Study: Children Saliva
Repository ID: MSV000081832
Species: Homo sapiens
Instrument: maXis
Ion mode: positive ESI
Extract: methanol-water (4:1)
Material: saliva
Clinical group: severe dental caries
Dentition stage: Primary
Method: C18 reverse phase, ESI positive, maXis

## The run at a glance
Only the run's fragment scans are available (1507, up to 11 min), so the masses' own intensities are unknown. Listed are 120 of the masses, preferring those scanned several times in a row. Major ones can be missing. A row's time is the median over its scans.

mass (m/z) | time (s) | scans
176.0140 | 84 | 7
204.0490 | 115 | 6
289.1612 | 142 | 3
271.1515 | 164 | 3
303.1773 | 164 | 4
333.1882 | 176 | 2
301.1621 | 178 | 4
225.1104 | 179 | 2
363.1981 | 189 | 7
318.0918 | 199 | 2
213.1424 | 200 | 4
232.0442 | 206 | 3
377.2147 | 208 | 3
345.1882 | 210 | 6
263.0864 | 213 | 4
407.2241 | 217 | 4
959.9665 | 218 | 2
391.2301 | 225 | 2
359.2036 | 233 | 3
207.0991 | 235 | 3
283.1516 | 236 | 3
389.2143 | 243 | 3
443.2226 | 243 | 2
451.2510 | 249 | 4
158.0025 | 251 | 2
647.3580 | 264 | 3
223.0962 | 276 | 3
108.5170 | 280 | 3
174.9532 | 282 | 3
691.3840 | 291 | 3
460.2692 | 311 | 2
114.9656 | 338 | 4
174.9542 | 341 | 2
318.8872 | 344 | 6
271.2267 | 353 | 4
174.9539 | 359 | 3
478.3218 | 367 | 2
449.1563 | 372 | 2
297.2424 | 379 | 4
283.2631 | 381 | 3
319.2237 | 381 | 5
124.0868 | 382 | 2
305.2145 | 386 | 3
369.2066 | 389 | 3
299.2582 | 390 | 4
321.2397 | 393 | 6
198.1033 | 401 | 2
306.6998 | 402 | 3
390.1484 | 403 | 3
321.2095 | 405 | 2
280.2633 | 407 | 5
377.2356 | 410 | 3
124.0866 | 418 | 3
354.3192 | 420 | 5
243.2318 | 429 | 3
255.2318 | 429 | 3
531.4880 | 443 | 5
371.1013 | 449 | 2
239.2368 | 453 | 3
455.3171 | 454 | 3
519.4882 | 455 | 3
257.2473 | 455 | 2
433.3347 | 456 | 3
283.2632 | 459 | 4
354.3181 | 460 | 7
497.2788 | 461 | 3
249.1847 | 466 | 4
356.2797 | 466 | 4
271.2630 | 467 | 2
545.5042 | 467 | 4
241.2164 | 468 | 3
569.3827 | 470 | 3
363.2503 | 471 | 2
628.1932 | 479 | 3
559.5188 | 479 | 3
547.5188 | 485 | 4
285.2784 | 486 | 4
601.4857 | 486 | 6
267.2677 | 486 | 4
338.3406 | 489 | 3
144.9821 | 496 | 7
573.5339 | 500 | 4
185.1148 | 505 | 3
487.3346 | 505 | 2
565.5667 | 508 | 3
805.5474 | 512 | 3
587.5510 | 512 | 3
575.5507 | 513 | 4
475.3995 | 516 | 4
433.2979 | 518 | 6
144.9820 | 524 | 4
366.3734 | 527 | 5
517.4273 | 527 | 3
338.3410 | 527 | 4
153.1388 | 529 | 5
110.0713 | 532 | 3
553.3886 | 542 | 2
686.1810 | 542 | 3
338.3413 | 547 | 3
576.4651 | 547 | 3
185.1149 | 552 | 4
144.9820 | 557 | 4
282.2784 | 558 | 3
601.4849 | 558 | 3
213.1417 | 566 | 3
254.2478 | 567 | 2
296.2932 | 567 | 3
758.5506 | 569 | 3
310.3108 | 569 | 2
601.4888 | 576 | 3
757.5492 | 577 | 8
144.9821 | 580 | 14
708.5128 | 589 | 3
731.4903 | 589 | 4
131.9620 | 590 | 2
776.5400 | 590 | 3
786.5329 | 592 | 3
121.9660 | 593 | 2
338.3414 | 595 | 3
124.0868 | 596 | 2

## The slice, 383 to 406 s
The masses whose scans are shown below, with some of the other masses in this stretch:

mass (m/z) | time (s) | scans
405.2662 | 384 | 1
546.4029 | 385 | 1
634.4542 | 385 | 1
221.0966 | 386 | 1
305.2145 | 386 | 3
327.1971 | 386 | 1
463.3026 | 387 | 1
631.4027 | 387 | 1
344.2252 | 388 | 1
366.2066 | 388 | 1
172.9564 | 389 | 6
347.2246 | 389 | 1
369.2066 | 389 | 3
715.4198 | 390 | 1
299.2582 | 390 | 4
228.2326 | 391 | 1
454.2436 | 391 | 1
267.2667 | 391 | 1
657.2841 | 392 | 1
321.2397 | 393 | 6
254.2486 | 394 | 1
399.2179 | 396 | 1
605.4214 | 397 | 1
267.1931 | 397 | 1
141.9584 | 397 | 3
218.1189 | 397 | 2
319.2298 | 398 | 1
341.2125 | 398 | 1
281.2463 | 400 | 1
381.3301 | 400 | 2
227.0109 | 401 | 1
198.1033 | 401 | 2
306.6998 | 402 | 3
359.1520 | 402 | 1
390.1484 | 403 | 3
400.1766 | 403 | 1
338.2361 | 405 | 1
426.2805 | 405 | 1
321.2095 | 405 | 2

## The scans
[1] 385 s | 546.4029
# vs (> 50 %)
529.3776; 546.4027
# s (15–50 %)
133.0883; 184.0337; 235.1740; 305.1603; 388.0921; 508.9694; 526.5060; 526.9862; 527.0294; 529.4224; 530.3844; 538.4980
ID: Best ion formula, uncertain: C29H56NO8+. A better scan would help confirm this. Much of the strong signal is not assigned to this ion.

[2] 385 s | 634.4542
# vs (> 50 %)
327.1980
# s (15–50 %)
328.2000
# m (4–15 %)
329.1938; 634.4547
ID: Best ion formula, uncertain: C33H64NO10+. A better scan would help confirm this.
Peaks: 327.1980 C24H25N+• | 329.1938 C17H29O6+ | 634.4547 C33H64NO10+ precursor

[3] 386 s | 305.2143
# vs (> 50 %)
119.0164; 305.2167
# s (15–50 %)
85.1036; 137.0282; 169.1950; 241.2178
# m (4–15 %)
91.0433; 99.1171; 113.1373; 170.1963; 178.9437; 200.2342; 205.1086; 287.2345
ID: Composition C16H33O3S+; not identified further. A better scan would help confirm this.

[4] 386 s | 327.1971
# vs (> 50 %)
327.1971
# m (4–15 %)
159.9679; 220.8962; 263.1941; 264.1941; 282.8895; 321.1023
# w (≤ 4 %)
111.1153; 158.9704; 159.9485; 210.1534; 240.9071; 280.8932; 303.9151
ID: Best ion formula, uncertain: C21H27O3+. A better scan would help confirm this.

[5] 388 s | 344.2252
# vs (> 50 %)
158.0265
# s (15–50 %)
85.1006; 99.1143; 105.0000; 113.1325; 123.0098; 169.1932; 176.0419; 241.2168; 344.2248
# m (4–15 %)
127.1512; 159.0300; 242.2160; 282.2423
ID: Best ion formula, uncertain: C18H34NO3S+.
Peaks: 85.1006 C6H13+ | 105.0000 C3H5O2S+ | 113.1325 C8H17+ | 158.0265 C6H8NO2S+ loss of C12H26O | 241.2168 C15H29O2+ loss of C3H5NOS | 282.2423 C17H32NO2+ loss of CH2OS | 344.2248 C18H34NO3S+ precursor

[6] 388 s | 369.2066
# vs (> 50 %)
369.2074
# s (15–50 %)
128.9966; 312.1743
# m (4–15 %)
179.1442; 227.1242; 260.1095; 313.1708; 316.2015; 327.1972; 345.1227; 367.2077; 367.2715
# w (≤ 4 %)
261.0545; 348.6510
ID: Best ion formula, uncertain: C18H34NaO4S+. This ion alone may not settle the call.

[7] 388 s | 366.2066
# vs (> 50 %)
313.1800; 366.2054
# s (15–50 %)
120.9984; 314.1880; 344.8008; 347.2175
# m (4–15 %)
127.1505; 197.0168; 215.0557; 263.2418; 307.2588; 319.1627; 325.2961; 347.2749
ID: Best ion formula, uncertain: C18H33NNaO3S+. This ion alone may not settle the call.

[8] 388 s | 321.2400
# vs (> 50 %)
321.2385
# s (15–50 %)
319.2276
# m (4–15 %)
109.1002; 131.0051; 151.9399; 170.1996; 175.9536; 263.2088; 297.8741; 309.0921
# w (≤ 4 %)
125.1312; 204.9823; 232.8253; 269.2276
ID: Composition C18H34NaO3+; not identified further. This ion alone may not settle the call.

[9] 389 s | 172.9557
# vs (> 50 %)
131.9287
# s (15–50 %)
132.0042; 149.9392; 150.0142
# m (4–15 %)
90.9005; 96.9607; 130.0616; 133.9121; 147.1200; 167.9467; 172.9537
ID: Reads as inorganic or metal-containing ion.

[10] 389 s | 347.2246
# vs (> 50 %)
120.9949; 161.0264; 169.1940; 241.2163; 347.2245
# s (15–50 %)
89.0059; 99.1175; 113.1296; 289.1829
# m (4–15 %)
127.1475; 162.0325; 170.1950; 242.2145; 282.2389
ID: Best ion formula, uncertain: C18H35O4S+. A better scan would help confirm this.
Ranked candidates for C18H34O4S [M+H]+: CCC(CC)COC(=O)CCSCCC(=O)OCC(CC)CC 8% | 3-[3-(10-methylundecoxy)-3-oxopropyl]sulfanylpropanoic acid, CC(C)CCCCCCCCCOC(=O)CCSCCC(=O)O 8% | hexyl 3-(3-hexoxy-3-oxopropyl)sulfanylpropanoate, CCCCCCOC(=O)CCSCCC(=O)OCCCCCC 7% | 3-(3-dodecoxy-3-oxopropyl)sulfanylpropanoic acid, CCCCCCCCCCCCOC(=O)CCSCCC(=O)O 3% | not listed 74%
Peaks: 89.0059 C3H5OS+ | 99.1175 C7H15+ | 120.9949 C3H5O3S+ | 127.1475 C9H19+ | 161.0264 C6H9O3S+ loss of C12H26O | 169.1940 C12H25+ loss of C6H10O4S | 241.2163 C15H29O2+ loss of C3H6O2S | 289.1829 C15H29O3S+ loss of C3H6O | 347.2245 C18H35O4S+ precursor

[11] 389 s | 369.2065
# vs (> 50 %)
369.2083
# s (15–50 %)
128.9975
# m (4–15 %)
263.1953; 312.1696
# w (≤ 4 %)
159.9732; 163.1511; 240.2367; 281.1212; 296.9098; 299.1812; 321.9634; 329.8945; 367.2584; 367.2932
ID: Best ion formula, uncertain: C18H34NaO4S+. This ion alone may not settle the call.

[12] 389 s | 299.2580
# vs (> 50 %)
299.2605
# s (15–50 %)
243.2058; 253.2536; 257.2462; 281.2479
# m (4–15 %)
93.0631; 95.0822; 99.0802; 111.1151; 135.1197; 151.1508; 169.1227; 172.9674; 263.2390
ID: Mass differences fit H2O to 281.2479, C2H2O to 257.2462.

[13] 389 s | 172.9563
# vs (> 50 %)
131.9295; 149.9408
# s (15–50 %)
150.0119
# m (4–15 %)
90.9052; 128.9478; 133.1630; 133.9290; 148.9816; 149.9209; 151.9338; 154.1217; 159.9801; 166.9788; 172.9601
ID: Reads as inorganic or metal-containing ion.

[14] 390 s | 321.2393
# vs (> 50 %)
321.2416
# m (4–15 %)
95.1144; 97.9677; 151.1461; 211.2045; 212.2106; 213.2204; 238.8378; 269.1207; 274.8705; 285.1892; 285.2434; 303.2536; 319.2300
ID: Composition C18H34NaO3+; not identified further. This ion alone may not settle the call.

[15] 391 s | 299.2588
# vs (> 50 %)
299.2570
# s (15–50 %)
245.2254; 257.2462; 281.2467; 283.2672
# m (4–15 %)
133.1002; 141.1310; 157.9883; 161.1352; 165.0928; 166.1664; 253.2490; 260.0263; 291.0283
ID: C18H35O3+; most likely C18H34O3 as [M+H]+. No structure assigned.

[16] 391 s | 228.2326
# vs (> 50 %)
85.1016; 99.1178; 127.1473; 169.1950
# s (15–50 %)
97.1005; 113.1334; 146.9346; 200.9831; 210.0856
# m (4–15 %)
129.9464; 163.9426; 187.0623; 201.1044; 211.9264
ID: Composition C14H30NO+; not identified further. A better scan would help confirm this.
Peaks: 85.1016 C6H13+ loss of C8H17NO | 97.1005 C7H13+ loss of C7H17NO | 99.1178 C7H15+ loss of C7H15NO | 113.1334 C8H17+ loss of C6H13NO | 127.1473 C9H19+ loss of C5H11NO | 169.1950 C12H25+ loss of C2H5NO

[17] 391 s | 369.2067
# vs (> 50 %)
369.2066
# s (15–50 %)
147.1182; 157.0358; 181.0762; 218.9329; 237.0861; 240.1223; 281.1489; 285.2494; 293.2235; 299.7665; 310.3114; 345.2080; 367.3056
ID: Best ion formula, uncertain: C18H34NaO4S+. This ion alone may not settle the call. Much of the strong signal is not assigned to this ion.

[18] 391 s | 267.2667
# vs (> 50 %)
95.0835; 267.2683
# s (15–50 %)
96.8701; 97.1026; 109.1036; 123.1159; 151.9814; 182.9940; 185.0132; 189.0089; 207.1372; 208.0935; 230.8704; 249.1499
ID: Best ion formula, uncertain: C18H35O+. A better scan would help confirm this. Much of the strong signal is not assigned to this ion.

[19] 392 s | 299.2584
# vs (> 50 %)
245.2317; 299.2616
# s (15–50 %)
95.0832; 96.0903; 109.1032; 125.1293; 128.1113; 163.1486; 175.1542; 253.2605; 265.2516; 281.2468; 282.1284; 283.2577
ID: Mass differences fit H2O to 281.2468.

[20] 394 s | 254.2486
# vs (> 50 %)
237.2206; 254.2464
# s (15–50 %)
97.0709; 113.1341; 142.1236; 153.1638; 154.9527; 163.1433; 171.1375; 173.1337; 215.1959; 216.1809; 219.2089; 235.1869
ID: Composition C16H32NO+; not identified further. Much of the strong signal is not assigned to this ion.

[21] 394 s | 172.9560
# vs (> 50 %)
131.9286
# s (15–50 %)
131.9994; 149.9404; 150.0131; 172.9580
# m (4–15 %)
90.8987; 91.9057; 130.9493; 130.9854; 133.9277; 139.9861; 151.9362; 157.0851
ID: Reads as inorganic or metal-containing ion.

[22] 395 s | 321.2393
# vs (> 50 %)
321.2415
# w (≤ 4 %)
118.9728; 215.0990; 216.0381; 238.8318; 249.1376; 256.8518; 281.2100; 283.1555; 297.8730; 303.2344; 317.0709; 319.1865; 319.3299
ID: Comes out with scan 15, and together they fit one molecule, C18H34O3, as [M+H]+ there and [M+Na]+ here. The ion is then C18H34NaO3+.

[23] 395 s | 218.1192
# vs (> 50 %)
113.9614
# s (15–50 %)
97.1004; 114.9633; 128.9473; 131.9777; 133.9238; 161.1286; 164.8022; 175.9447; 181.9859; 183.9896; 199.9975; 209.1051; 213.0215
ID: Unknown.

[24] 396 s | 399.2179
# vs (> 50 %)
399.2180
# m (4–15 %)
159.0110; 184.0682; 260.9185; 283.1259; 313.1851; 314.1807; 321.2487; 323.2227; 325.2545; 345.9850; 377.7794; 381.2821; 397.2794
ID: Best ion formula, uncertain: C24H31O5+. A better scan would help confirm this.

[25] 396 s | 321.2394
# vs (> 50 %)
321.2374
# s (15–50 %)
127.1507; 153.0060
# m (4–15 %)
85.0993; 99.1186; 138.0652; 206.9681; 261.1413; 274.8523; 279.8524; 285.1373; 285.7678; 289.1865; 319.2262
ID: Elutes with scan 15, and together they fit one molecule, C18H34O3, as [M+H]+ there and [M+Na]+ here. So this ion is probably C18H34NaO3+.

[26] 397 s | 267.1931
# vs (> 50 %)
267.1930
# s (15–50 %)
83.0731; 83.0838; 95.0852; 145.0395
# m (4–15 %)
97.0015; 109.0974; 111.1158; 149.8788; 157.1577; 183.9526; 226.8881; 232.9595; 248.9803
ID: No annotation.

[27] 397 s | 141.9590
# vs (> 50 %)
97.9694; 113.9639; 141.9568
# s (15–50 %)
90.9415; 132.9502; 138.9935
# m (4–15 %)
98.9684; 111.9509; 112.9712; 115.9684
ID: Reads as inorganic or metal-containing ion.

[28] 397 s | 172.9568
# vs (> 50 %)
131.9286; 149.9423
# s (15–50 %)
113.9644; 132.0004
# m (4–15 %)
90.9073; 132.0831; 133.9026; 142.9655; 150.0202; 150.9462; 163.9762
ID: Reads as inorganic or metal-containing ion.

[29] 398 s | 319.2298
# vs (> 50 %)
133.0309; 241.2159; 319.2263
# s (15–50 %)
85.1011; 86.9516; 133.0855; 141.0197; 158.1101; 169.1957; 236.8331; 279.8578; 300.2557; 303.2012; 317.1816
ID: No annotation.

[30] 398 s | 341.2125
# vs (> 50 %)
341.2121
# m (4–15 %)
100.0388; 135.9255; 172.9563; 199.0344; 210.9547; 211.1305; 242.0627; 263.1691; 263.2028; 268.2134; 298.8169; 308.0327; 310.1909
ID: Best ion formula, uncertain: C22H29O3+. A better scan would help confirm this.

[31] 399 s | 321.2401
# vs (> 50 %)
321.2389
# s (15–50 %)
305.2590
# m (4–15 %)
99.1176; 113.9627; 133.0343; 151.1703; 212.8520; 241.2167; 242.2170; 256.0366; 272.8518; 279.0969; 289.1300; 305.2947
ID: Elutes with scan 15, and together they fit one molecule, C18H34O3, as [M+H]+ there and [M+Na]+ here. The ion is then C18H34NaO3+.

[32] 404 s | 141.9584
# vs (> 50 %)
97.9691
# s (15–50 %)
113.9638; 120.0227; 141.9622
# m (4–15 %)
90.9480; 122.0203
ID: Reads as inorganic or metal-containing ion.

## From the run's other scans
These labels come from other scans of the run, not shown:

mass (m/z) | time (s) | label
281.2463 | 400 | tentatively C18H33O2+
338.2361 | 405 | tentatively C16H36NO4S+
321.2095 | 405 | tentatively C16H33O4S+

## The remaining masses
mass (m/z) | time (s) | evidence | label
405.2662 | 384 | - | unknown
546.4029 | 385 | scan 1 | tentatively C29H56NO8+ (the spectrum may be mixed)
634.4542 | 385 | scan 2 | tentatively C33H64NO10+
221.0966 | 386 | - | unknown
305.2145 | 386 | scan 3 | probably C16H33O3S+
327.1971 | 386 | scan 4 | tentatively C21H27O3+
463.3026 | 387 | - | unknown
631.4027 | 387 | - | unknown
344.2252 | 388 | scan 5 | tentatively C18H34NO3S+
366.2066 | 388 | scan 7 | tentatively C18H33NNaO3S+
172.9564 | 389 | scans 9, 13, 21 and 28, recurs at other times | probably an inorganic or metal-containing ion (perhaps background, or a peak's tail)
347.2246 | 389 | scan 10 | tentatively C18H35O4S+
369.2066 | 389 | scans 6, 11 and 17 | tentatively C18H34NaO4S+
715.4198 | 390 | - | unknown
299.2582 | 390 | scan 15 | probably C18H34O3 [M+H]+
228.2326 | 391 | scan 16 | probably C14H30NO+
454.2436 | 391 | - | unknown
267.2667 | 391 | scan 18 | tentatively C18H35O+ (the spectrum may be mixed)
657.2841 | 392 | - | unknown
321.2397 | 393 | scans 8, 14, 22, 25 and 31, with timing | probably [M+Na]+ of the molecule that gives 299.2582 (C18H34O3)
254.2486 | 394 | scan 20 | probably C16H32NO+ (the spectrum may be mixed)
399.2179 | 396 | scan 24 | tentatively C24H31O5+
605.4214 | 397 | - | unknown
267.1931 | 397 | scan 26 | unknown
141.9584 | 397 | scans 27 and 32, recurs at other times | probably an inorganic or metal-containing ion (perhaps background, or a peak's tail)
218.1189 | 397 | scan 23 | unknown
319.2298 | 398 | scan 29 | unknown
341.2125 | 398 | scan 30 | tentatively C22H29O3+
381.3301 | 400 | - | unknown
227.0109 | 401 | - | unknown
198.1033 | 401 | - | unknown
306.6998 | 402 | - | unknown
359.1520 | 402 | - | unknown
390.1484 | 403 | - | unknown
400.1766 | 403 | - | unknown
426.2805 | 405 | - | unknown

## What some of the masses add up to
- At 390 s, 2 masses probably come from one molecule, C18H34O3: 299.2582 [M+H]+ and 321.2397 [M+Na]+.